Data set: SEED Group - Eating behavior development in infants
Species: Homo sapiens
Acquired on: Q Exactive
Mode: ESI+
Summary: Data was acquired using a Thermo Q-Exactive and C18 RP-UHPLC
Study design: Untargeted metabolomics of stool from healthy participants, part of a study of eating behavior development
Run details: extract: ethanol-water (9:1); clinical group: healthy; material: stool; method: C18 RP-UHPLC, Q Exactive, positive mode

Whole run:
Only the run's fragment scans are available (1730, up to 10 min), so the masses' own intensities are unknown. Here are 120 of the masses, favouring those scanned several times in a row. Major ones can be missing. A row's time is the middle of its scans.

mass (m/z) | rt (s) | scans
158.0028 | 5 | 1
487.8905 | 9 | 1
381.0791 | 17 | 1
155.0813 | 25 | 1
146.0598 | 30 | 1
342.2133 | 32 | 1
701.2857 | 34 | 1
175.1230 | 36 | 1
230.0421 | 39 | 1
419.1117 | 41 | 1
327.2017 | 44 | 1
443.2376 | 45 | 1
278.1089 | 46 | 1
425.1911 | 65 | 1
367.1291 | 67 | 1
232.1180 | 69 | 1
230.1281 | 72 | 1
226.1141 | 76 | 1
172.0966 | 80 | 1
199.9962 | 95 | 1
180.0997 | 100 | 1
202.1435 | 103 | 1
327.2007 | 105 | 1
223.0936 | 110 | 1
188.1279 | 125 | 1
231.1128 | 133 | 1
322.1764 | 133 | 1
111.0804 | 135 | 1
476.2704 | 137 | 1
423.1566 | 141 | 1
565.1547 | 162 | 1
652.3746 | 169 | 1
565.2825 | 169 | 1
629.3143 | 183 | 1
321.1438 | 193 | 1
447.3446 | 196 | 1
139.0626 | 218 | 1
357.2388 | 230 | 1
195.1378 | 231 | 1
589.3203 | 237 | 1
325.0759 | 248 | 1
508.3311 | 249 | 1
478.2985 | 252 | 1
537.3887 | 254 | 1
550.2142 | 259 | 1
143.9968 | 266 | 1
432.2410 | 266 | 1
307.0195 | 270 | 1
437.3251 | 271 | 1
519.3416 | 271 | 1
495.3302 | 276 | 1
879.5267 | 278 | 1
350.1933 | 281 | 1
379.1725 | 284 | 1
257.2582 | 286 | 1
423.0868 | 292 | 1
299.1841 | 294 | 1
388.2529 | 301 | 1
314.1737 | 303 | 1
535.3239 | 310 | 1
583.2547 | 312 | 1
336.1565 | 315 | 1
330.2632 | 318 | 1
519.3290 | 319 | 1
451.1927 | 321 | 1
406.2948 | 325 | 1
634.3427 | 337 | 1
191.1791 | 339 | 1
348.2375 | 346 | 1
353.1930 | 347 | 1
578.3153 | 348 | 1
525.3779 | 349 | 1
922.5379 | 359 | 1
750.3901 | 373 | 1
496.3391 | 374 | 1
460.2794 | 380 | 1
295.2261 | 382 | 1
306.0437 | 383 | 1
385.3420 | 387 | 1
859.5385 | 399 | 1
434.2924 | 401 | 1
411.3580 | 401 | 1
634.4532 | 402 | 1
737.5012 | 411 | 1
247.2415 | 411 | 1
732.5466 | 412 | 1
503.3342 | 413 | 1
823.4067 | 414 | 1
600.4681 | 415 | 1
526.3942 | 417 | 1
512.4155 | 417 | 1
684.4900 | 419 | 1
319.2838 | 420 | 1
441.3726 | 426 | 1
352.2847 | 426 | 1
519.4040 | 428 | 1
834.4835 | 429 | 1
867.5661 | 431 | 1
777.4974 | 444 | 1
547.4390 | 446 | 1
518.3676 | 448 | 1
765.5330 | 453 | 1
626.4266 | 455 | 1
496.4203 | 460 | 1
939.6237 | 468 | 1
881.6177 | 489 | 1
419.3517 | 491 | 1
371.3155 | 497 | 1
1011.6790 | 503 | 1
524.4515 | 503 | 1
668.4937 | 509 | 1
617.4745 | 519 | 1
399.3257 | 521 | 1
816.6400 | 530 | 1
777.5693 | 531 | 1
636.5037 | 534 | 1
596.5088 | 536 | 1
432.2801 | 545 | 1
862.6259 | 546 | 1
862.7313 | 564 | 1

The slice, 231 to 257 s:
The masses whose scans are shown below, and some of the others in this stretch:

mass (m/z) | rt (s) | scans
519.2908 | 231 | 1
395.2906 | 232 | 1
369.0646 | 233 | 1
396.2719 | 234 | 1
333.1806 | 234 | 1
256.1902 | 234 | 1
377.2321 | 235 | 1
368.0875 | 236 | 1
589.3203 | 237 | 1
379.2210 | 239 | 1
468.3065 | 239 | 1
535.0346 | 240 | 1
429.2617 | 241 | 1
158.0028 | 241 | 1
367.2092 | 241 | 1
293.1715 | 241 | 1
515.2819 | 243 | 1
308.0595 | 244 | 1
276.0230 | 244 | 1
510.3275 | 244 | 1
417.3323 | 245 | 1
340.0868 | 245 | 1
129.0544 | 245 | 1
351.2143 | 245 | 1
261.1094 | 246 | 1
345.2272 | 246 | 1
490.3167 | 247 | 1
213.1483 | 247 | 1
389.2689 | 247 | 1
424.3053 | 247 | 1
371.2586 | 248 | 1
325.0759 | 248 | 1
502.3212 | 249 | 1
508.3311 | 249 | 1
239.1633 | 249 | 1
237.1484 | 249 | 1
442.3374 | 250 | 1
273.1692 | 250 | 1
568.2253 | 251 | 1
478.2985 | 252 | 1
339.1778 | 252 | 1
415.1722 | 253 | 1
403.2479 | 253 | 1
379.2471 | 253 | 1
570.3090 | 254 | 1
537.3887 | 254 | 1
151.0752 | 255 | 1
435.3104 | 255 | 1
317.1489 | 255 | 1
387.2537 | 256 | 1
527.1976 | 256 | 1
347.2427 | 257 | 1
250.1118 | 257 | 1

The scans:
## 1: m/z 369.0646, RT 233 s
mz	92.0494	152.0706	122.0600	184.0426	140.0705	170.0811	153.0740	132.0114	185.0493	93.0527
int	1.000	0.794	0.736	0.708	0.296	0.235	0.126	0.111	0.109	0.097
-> Low-mass fragments fit 152.0706 C8H10NO2+, 140.0705 C7H10NO2+, 122.0600 C7H8NO+, 92.0494 C6H6N+. Candidate ion formulas, none certain: C17H13N4O4S+ 0.47. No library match.

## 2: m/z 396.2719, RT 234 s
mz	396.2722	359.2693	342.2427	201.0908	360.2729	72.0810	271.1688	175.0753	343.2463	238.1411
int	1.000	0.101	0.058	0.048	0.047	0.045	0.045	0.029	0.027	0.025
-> Best ion formula, uncertain: C22H38NO5+. This spectrum alone may not be enough to confirm it.
Annotated peaks:
- 72.0810: C4H10N+
- 175.0753: C11H11O2+
- 201.0908: C13H13O2+
- 342.2427: C22H32NO2+
- 396.2722: precursor

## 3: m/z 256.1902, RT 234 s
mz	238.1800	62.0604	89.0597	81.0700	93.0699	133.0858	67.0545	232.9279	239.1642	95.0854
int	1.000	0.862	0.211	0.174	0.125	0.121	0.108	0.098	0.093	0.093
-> A weak lead: NAE 12:2;O, C14H25NO3, [M+H]+.
Annotated peaks:
- 62.0604: C2H8NO+
- 67.0545: C5H7+
- 81.0700: C6H9+
- 93.0699: C7H9+
- 95.0854: C7H11+
- 238.1800: C14H24NO2+
- 239.1642: C14H23O3+

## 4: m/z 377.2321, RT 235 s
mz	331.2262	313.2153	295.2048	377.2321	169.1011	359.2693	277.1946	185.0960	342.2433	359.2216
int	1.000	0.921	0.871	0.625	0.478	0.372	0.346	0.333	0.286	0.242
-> The ion is C22H33O5+.
Annotated peaks:
- 169.1011: C13H13+
- 185.0960: C13H13O+
- 277.1946: C21H25+
- 295.2048: C21H27O+
- 313.2153: C21H29O2+
- 331.2262: C21H31O3+
- 359.2216: C22H31O4+
- 377.2321: precursor

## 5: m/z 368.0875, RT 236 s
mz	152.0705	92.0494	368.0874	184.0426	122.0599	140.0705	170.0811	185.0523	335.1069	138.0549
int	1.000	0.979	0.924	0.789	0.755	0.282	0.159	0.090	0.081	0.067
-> [M+H]+, C16H15F2N3O3S, COc1ccnc(CSc2nc3cc(OC(F)F)ccc3[nH]2)c1OC, Pantoprazole sulfide [level 2] No standard was run, so an isomer is possible.
Annotated peaks:
- 92.0494: C6H6N+
- 122.0599: C7H8NO+
- 138.0549: C7H8NO2+ from *c1nccc(OC)c1OC
- 152.0705: C8H10NO2+ from *Cc1nccc(OC)c1OC
- 184.0426: C8H10NO2S+ from *SCc1nccc(OC)c1OC
- 185.0523: C8H7F2N2O+ from *c1nc2cc(OC(F)F)ccc2[nH]1
- 368.0874: precursor

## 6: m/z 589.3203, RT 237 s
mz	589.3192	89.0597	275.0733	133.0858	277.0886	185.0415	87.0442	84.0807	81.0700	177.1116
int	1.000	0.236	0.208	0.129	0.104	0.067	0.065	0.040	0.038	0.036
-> Low-mass fragments fit 89.0597 C4H9O2+, 87.0442 C4H7O2+, 84.0807 C5H10N+, 81.0700 C6H9+. Commonly read as 89.0597 (polyethylene glycol unit), 84.0807 (lysine or pipecolate immonium), though other structures fit. Formula: undetermined. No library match.

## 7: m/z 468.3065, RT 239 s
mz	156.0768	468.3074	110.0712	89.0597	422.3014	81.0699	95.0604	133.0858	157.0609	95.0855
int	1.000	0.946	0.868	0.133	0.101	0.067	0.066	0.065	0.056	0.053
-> Ion C24H42N3O6+, likely [M+H]+ of C24H41N3O6; structure open. Likely class: Carboxylic acids and derivatives.
Annotated peaks:
- 81.0699: C6H9+
- 95.0604: C5H7N2+
- 95.0855: C7H11+
- 110.0712: C5H8N3+
- 156.0768: C6H10N3O2+
- 157.0609: C6H9N2O3+
- 422.3014: C23H40N3O4+
- 468.3074: precursor

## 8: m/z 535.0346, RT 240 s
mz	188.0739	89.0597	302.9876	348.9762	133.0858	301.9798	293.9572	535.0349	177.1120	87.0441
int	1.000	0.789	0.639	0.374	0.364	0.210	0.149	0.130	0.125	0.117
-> Low-mass fragments fit 89.0597 C4H9O2+, 87.0441 C4H7O2+. Commonly read as 89.0597 (polyethylene glycol unit), though other structures fit. Formula: undetermined. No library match.

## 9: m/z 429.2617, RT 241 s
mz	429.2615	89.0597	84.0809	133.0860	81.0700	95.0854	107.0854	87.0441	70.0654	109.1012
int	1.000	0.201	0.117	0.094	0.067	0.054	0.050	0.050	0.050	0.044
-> Low-mass fragments fit 109.1012 C8H13+, 107.0854 C8H11+, 95.0854 C7H11+, 89.0597 C4H9O2+, 87.0441 C4H7O2+, 84.0809 C5H10N+, 81.0700 C6H9+, 70.0654 C4H8N+. Commonly read as 89.0597 (polyethylene glycol unit), 84.0809 (lysine or pipecolate immonium), 70.0654 (proline immonium), though other structures fit. Formula: undetermined. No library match.

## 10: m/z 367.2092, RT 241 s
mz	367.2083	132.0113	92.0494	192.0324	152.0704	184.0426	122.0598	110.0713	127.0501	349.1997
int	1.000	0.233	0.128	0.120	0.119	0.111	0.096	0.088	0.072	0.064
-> Neutral losses: H2O to 349.1997. Low-mass fragments fit 152.0704 C8H10NO2+, 127.0501 C5H7N2O2+, 122.0598 C7H8NO+, 110.0713 C5H8N3+, 92.0494 C6H6N+. Commonly read as 110.0713 (histidine immonium), though other structures fit. Formula: undetermined. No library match.

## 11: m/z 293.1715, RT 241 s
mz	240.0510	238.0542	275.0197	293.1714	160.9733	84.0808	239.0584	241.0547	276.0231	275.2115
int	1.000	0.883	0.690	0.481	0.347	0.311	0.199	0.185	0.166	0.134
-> Low-mass fragments fit 84.0808 C5H10N+. Commonly read as 84.0808 (lysine or pipecolate immonium), though other structures fit. Formula: undetermined. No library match.

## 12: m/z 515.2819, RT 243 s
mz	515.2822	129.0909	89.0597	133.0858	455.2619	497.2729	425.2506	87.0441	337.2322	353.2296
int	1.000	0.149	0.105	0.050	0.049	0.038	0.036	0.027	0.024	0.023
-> Ion C24H44NaO10+, likely [M+Na]+ of C24H44O10; structure open. Another ion of the same compound would help confirm this.
Annotated peaks:
- 87.0441: C4H7O2+
- 89.0597: C4H9O2+
- 129.0909: C7H13O2+
- 353.2296: C18H34NaO5+
- 425.2506: C21H38NaO7+
- 455.2619: C22H40NaO8+
- 497.2729: C24H42NaO9+
- 515.2822: precursor

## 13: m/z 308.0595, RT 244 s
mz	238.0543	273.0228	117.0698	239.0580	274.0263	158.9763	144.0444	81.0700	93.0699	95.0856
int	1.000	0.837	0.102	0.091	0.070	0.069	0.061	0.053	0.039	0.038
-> Neutral losses: H2O + NH3 to 273.0228. Low-mass fragments fit 117.0698 C9H9+, 81.0700 C6H9+. Candidate ion formulas, none certain: C15H16ClNO2P+ 0.08. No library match.

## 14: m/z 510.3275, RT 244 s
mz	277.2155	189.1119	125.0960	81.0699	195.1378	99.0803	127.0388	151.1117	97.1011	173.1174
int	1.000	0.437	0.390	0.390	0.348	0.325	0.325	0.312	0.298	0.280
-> Comes out with scan 12, and the two masses fit one molecule, C24H44O10, as [M+Na]+ there and [M+NH4]+ here. That would make the ion C24H48NO10+.
Annotated peaks:
- 81.0699: C6H9+
- 97.1011: C7H13+
- 99.0803: C6H11O+
- 125.0960: C8H13O+
- 127.0388: C6H7O3+
- 151.1117: C10H15O+
- 173.1174: C9H17O3+
- 189.1119: C9H17O4+
- 195.1378: C12H19O2+
- 277.2155: C18H29O2+

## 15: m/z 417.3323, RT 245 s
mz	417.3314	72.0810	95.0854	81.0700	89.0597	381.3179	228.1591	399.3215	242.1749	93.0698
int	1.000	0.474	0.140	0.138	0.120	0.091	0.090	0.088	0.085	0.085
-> The ion is C22H45N2O5+.
Annotated peaks:
- 72.0810: C4H10N+
- 81.0700: C6H9+
- 93.0698: C7H9+
- 95.0854: C7H11+
- 228.1591: C12H22NO3+
- 242.1749: C13H24NO3+
- 399.3215: C22H43N2O4+
- 417.3314: precursor

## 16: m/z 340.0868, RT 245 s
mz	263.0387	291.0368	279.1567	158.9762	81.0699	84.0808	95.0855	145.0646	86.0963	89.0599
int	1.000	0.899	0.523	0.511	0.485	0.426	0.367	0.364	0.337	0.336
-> Low-mass fragments fit 95.0855 C7H11+, 89.0599 C4H9O2+, 86.0963 C5H12N+, 84.0808 C5H10N+, 81.0699 C6H9+. Commonly read as 89.0599 (polyethylene glycol unit), 86.0963 (leucine or isoleucine immonium), 84.0808 (lysine or pipecolate immonium), though other structures fit. Formula: undetermined. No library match.

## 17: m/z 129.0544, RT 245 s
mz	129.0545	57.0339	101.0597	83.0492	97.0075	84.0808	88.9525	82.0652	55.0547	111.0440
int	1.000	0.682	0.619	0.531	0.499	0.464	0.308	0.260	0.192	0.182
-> Neutral losses: H2O to 111.0440, CO to 101.0597, CH2O2 to 83.0492, C2H2O3 to 55.0547. Low-mass fragments fit 111.0440 C6H7O2+, 101.0597 C5H9O2+, 83.0492 C5H7O+, 57.0339 C3H5O+, 55.0547 C4H7+. Formula: undetermined. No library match.

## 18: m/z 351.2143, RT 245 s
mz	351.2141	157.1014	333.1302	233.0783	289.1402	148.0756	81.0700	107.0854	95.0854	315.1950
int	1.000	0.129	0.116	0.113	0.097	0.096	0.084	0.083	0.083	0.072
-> Low-mass fragments fit 157.1014 C12H13+, 107.0854 C8H11+, 95.0854 C7H11+, 81.0700 C6H9+. Formula: undetermined. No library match.

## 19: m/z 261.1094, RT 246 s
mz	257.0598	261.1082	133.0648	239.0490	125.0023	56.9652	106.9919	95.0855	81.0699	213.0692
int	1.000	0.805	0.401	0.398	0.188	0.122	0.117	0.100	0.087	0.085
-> Best ion formula, uncertain: C13H18NaO4+. Another ion of the same compound would help confirm this.

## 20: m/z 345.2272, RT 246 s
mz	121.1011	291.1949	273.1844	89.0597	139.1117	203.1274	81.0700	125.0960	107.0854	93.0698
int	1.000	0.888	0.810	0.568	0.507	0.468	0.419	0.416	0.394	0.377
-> Ion C18H33O6+, likely [M+H]+ of C18H32O6; structure open.
Annotated peaks:
- 81.0700: C6H9+
- 89.0597: C4H9O2+
- 93.0698: C7H9+
- 107.0854: C8H11+
- 125.0960: C8H13O+
- 139.1117: C9H15O+
- 203.1274: C10H19O4+
- 273.1844: C18H25O2+
- 291.1949: C18H27O3+
Structure candidates for C18H32O6 [M+H]+, most likely first:
- delta14-9-PhytoF, CCC(O)C=CC(O)C1CC(O)C(CCCCCCCC(=O)O)O1, p=0.13
- FA 18:2+4O, CCC(O)C1CC(O)C(C=CC(O)CCCCCCCC(=O)O)O1, p=0.08
- delta10-13-PhytoF, CCC1OC(C(O)C=CC(O)CCCCCCCC(=O)O)CC1O, p=0.06
- delta14-10-PhytoF, CCC(O)C=CC1OC(C(O)CCCCCCCC(=O)O)CC1O, p=0.04
- other, p=0.69

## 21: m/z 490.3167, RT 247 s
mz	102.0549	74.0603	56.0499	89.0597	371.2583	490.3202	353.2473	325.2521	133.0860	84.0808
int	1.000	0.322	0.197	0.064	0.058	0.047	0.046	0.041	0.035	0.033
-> Best ion formula, uncertain: C28H44NO6+.
Annotated peaks:
- 56.0499: C3H6N+
- 74.0603: C3H8NO+
- 102.0549: C4H8NO2+
- 325.2521: C23H33O+
- 353.2473: C24H33O2+
- 371.2583: C24H35O3+
- 490.3202: precursor

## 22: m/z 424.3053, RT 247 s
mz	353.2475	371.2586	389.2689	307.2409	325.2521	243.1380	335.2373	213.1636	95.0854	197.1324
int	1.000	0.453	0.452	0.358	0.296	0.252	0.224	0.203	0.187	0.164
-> [M+NH4]+ of C24H38O5: 3-alpha-7-beta-12-keto, CC(CCC(=O)O)C1CCC2C3C(O)CC4CC(O)CCC4(C)C3CC(=O)C12C, or an isomer much like it. Likely class: Steroids and steroid derivatives.
Annotated peaks:
- 95.0854: C7H11+
- 197.1324: C15H17+
- 213.1636: C16H21+
- 307.2409: C23H31+
- 325.2521: C23H33O+
- 335.2373: C24H31O+
- 353.2475: C24H33O2+
- 371.2586: C24H35O3+
- 389.2689: C24H37O4+
Structure candidates for C24H38O5 [M+NH4]+, most likely first:
- 3-alpha-7-beta-12-keto, CC(CCC(=O)O)C1CCC2C3C(O)CC4CC(O)CCC4(C)C3CC(=O)C12C, p=0.38
- other, p=0.62

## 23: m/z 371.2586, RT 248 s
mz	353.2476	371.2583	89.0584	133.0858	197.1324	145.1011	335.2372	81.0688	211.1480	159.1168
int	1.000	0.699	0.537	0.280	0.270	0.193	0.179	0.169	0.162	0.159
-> Elutes with scan 22, and the two masses fit one molecule, C24H38O5, as [M+NH4]+ there and [M+H-2H2O]+ here. That would make the ion C24H35O3+.
Annotated peaks:
- 145.1011: C11H13+
- 159.1168: C12H15+
- 197.1324: C15H17+
- 211.1480: C16H19+
- 335.2372: C24H31O+
- 353.2476: C24H33O2+
- 371.2583: precursor

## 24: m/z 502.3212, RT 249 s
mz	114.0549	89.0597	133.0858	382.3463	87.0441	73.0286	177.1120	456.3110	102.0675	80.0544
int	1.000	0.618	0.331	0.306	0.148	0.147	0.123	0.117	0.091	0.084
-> Low-mass fragments fit 114.0549 C5H8NO2+, 89.0597 C4H9O2+, 87.0441 C4H7O2+, 73.0286 C3H5O2+. Commonly read as 89.0597 (polyethylene glycol unit), though other structures fit. Formula: undetermined. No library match.

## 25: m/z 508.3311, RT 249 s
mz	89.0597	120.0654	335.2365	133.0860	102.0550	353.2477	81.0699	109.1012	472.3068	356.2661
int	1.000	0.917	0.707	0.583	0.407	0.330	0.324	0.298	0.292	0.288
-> Low-mass fragments fit 120.0654 C4H10NO3+, 109.1012 C8H13+, 102.0550 C4H8NO2+, 89.0597 C4H9O2+, 81.0699 C6H9+. Commonly read as 89.0597 (polyethylene glycol unit), though other structures fit. Formula: undetermined. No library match.

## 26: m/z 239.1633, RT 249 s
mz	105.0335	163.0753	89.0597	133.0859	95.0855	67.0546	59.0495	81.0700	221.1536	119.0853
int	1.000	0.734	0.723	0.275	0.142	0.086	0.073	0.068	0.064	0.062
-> Ion C14H23O3+, likely [M+H]+ of C14H22O3; structure open.
Annotated peaks:
- 59.0495: C3H7O+
- 67.0546: C5H7+
- 81.0700: C6H9+
- 95.0855: C7H11+
- 105.0335: C7H5O+
- 119.0853: C9H11+
- 221.1536: C14H21O2+

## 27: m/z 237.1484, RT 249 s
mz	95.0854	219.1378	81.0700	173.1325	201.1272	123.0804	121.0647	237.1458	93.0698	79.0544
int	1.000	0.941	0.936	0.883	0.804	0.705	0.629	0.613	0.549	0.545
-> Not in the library, but it fragments like 8-[3-oxo-2-[(E)-pent-2-enyl]cyclopenten-1-yl]octanoic acid (CCC=CCC1=C(CCCCCCCC(=O)O)CCC1=O) offset by -56.0626 = -C4H8. Formula C14H20O3, [M+H]+. The link is tentative.
Annotated peaks:
- 79.0544: C6H7+
- 81.0700: C6H9+
- 93.0698: C7H9+
- 95.0854: C7H11+
- 121.0647: C8H9O+
- 123.0804: C8H11O+
- 173.1325: C13H17+
- 201.1272: C14H17O+
- 219.1378: C14H19O2+
- 237.1458: precursor

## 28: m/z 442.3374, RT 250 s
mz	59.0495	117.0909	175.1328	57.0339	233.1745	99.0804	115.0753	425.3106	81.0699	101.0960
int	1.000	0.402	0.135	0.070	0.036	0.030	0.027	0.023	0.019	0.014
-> [M+NH4]+ of C21H44O8, probably PPG (7), CC(O)COC(C)COC(C)COC(C)COC(C)COC(C)COC(C)CO. Likely class: Organooxygen compounds.
Annotated peaks:
- 57.0339: C3H5O+
- 59.0495: C3H7O+
- 117.0909: C6H13O2+
- 175.1328: C9H19O3+
Structure candidates for C21H44O8 [M+NH4]+, most likely first:
- PPG (7), CC(O)COC(C)COC(C)COC(C)COC(C)COC(C)COC(C)CO, p=0.86
- CC(O)COCC(C)OCC(C)OCC(C)OCC(C)OCC(C)OCC(C)O, p=0.03
- other, p=0.11

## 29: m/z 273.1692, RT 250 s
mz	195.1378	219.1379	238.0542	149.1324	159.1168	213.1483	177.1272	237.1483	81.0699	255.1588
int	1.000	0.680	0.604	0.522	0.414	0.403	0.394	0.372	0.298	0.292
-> Ion C14H25O5+, likely [M+H]+ of C14H24O5; structure open.
Annotated peaks:
- 81.0699: C6H9+
- 149.1324: C11H17+
- 159.1168: C12H15+
- 177.1272: C12H17O+
- 195.1378: C12H19O2+
- 213.1483: C12H21O3+
- 219.1379: C14H19O2+
- 237.1483: C14H21O3+
- 255.1588: C14H23O4+
Structure candidates for C14H24O5 [M+H]+, most likely first:
- 8-[5-(carboxymethyl)oxolan-2-yl]octanoic acid, O=C(O)CCCCCCCC1CCC(CC(=O)O)O1, p=0.34
- other, p=0.66

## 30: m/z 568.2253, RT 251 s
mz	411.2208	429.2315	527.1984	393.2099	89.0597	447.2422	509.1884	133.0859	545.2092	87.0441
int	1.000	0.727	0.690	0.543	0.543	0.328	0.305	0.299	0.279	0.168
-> Low-mass fragments fit 89.0597 C4H9O2+, 87.0441 C4H7O2+. Commonly read as 89.0597 (polyethylene glycol unit), though other structures fit. Formula: undetermined. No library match.

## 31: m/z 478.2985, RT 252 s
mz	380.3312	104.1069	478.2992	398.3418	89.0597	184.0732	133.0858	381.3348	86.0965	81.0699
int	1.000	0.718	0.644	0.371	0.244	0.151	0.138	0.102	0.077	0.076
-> Ion C27H44NO4S+, likely [M+H]+ of C27H43NO4S; structure open. This scan alone may not settle the call.
Annotated peaks:
- 81.0699: C6H9+
- 86.0965: C5H12N+
- 104.1069: C5H14NO+
- 380.3312: C27H42N+
- 398.3418: C27H44NO+
- 478.2992: precursor

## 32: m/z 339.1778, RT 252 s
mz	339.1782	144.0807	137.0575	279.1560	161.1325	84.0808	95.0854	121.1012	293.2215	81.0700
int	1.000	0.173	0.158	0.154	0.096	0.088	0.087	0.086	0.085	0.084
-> Neutral losses: C2H4O2 to 279.1560. Low-mass fragments fit 161.1325 C12H17+, 144.0807 C10H10N+, 95.0854 C7H11+, 84.0808 C5H10N+, 81.0700 C6H9+. Commonly read as 84.0808 (lysine or pipecolate immonium), though other structures fit. Formula: undetermined. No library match.

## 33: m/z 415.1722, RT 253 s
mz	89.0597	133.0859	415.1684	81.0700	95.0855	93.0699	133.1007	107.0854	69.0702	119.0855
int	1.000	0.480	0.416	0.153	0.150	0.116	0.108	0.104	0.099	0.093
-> Ion C21H28NaO7+, likely [M+Na]+ of C21H28O7; structure open. This scan alone may not settle the call.
Annotated peaks:
- 69.0702: C5H9+
- 81.0700: C6H9+
- 89.0597: C4H9O2+
- 93.0699: C7H9+
- 95.0855: C7H11+
- 107.0854: C8H11+
- 119.0855: C9H11+
- 415.1684: precursor
Structure candidates for C21H28O7 [M+Na]+, most likely first:
- CC(=CCOc1c(CCC(=O)O)c(O)cc2occc12)CCC(O)C(C)(C)O, p=0.13
- COc1cc2ccc(=O)oc2c(OC)c1OCC=C(C)CCC(O)C(C)(C)O (in silico), p=0.11
- Altissimacoumarin C, COc1cc2ccc(=O)oc2c(OC)c1OCC(O)C(C)(O)CCC=C(C)C, p=0.05
- other, p=0.71

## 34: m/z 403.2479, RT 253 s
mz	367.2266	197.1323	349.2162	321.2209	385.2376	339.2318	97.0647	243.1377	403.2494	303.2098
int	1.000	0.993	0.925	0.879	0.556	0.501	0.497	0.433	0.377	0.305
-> Ion C24H35O5+, likely [M+H]+ of C24H34O5; structure open. Likely class: Steroids and steroid derivatives.
Annotated peaks:
- 97.0647: C6H9O+
- 197.1323: C15H17+
- 243.1377: C16H19O2+
- 303.2098: C23H27+
- 321.2209: C23H29O+
- 339.2318: C23H31O2+
- 349.2162: C24H29O2+
- 367.2266: C24H31O3+
- 385.2376: C24H33O4+
- 403.2494: precursor
Structure candidates for C24H34O5 [M+H]+, most likely first:
- 7alpha-Hydroxy-3,12-dioxochol-4-en-24-oic Acid, CC(CCC(=O)O)C1CCC2C3C(O)CC4=CC(=O)CCC4(C)C3CC(=O)C12C, p=0.10
- CC12C(=O)CC3C(C(=O)CC4(C)CC(=O)CCC34C)C1CCC2CCCC(=O)O, p=0.04
- 3,12,15-Trioxo-5beta-cholan-24-oic Acid, CC(CCC(=O)O)C1CC(=O)C2C3CCC4CC(=O)CCC4(C)C3CC(=O)C12C, p=0.03
- CC(CCC(=O)O)C1CCC2C3CCC4=C(O)C(=O)CCC4(C)C3CC(=O)C12C, p=0.03
- other, p=0.80

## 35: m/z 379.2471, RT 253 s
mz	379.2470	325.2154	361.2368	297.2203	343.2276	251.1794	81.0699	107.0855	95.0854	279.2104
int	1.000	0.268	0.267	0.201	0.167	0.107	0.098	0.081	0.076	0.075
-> Neutral losses: H2O to 361.2368, 2 H2O to 343.2276, 3 H2O to 325.2154. Low-mass fragments fit 107.0855 C8H11+, 95.0854 C7H11+, 81.0699 C6H9+. Formula: undetermined. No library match.

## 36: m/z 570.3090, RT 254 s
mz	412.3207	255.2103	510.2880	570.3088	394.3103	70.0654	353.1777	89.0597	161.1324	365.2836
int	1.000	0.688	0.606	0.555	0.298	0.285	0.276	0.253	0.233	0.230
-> Ion C29H48NO8S+, likely [M+H]+ of C29H47NO8S; structure open. Likely class: Steroids and steroid derivatives.
Annotated peaks:
- 70.0654: C4H8N+
- 161.1324: C12H17+
- 255.2103: C19H27+
- 353.1777: C19H29O4S+
- 365.2836: C26H37O+
- 394.3103: C27H40NO+
- 412.3207: C27H42NO2+
- 510.2880: C27H44NO6S+
- 570.3088: precursor

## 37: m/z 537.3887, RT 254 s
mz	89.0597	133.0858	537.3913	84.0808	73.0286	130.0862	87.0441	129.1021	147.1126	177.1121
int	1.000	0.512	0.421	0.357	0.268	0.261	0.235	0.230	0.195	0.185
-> Tentatively Lys-CA, CC(CCC(=O)NC(CCCCN)C(=O)O)C1CCC2C3C(O)CC4CC(O)CCC4(C)C3CC(O)C12C or a related isomer (C30H52N2O6, [M+H]+).
Annotated peaks:
- 73.0286: C3H5O2+
- 84.0808: C5H10N+
- 87.0441: C4H7O2+
- 129.1021: C6H13N2O+
- 130.0862: C6H12NO2+
- 147.1126: C6H15N2O2+
- 537.3913: precursor

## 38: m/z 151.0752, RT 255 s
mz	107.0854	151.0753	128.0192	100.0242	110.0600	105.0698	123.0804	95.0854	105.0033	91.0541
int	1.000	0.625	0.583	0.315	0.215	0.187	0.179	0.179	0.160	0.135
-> The ion is C9H11O2+. This scan alone may not settle the call.
Annotated peaks:
- 91.0541: C7H7+
- 95.0854: C7H11+
- 105.0698: C8H9+
- 107.0854: C8H11+
- 123.0804: C8H11O+
- 151.0753: precursor

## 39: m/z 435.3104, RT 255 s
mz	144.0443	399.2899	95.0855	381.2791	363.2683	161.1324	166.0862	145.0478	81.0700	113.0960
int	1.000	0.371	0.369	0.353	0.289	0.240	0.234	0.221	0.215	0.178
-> Best ion formula, uncertain: C26H43O5+. This scan alone may not settle the call.
Annotated peaks:
- 81.0700: C6H9+
- 95.0855: C7H11+
- 113.0960: C7H13O+
- 161.1324: C12H17+
- 363.2683: C26H35O+
- 381.2791: C26H37O2+
- 399.2899: C26H39O3+

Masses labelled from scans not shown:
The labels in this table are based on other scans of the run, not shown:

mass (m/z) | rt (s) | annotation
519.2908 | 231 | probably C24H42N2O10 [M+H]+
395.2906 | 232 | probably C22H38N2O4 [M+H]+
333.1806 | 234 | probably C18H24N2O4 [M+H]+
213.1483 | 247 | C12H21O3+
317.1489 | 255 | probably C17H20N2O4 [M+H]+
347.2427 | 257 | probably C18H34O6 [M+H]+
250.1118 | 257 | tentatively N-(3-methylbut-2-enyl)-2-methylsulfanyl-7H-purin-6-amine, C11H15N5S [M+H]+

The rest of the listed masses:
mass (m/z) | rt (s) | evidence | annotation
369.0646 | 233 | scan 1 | unlabelled
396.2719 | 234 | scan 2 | tentatively C22H38NO5+
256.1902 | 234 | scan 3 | tentatively NAE 12:2;O, C14H25NO3 [M+H]+
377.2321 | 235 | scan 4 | C22H33O5+
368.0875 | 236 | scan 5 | putatively Pantoprazole sulfide, C16H15F2N3O3S [M+H]+
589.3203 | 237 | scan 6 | unlabelled
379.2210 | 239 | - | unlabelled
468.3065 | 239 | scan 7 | probably C24H41N3O6 [M+H]+
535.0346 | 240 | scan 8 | unlabelled
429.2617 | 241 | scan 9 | unlabelled
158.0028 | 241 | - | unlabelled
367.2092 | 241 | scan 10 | unlabelled
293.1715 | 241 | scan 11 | unlabelled
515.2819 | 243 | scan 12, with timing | probably [M+Na]+ of the molecule that gives 510.3275 (C24H44O10)
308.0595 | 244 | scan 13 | unlabelled
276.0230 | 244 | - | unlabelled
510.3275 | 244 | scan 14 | probably C24H44O10 [M+NH4]+
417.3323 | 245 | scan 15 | C22H45N2O5+
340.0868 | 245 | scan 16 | unlabelled
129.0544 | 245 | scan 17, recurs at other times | unlabelled (perhaps background, or a peak's tail)
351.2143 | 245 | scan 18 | unlabelled
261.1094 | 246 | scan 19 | tentatively C13H18NaO4+
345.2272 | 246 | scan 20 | probably C18H32O6 [M+H]+
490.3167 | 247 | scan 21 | tentatively C28H44NO6+
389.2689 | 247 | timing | probably [M+H-H2O]+ of the molecule that gives 424.3053 (3-alpha-7-beta-12-keto or an isomer)
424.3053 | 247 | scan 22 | 3-alpha-7-beta-12-keto or an isomer, C24H38O5 [M+NH4]+
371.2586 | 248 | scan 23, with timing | probably [M+H-2H2O]+ of the molecule that gives 424.3053 (3-alpha-7-beta-12-keto or an isomer)
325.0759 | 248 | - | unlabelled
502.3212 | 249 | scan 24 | unlabelled
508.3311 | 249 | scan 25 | unlabelled
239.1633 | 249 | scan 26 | probably C14H22O3 [M+H]+
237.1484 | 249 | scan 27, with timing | probably [M+H-2H2O]+ of the molecule that gives 273.1692 (C14H24O5)
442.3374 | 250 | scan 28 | likely PPG (7), C21H44O8 [M+NH4]+, usually a lab contaminant
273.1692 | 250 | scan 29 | probably C14H24O5 [M+H]+
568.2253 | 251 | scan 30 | unlabelled
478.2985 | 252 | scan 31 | probably C27H43NO4S [M+H]+
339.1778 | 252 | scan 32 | unlabelled
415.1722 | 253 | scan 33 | probably C21H28O7 [M+Na]+
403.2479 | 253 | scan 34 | probably C24H34O5 [M+H]+
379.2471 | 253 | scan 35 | unlabelled
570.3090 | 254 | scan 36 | probably C29H47NO8S [M+H]+
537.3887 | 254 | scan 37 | tentatively Lys-CA or an isomer, C30H52N2O6 [M+H]+
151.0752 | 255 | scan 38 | probably C9H11O2+
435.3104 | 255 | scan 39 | tentatively C26H43O5+
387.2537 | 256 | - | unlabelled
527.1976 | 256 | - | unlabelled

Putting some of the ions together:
- At 244 s, 2 masses probably come from one molecule, C24H44O10: 510.3275 [M+NH4]+ and 515.2819 [M+Na]+.
- At 247 s, 3 masses probably come from one molecule, 3-alpha-7-beta-12-keto or an isomer (C24H38O5): 424.3053 [M+NH4]+, 389.2689 [M+H-H2O]+ and 371.2586 [M+H-2H2O]+.
- At 250 s, 2 masses probably come from one molecule, C14H24O5: 273.1692 [M+H]+ and 237.1484 [M+H-2H2O]+.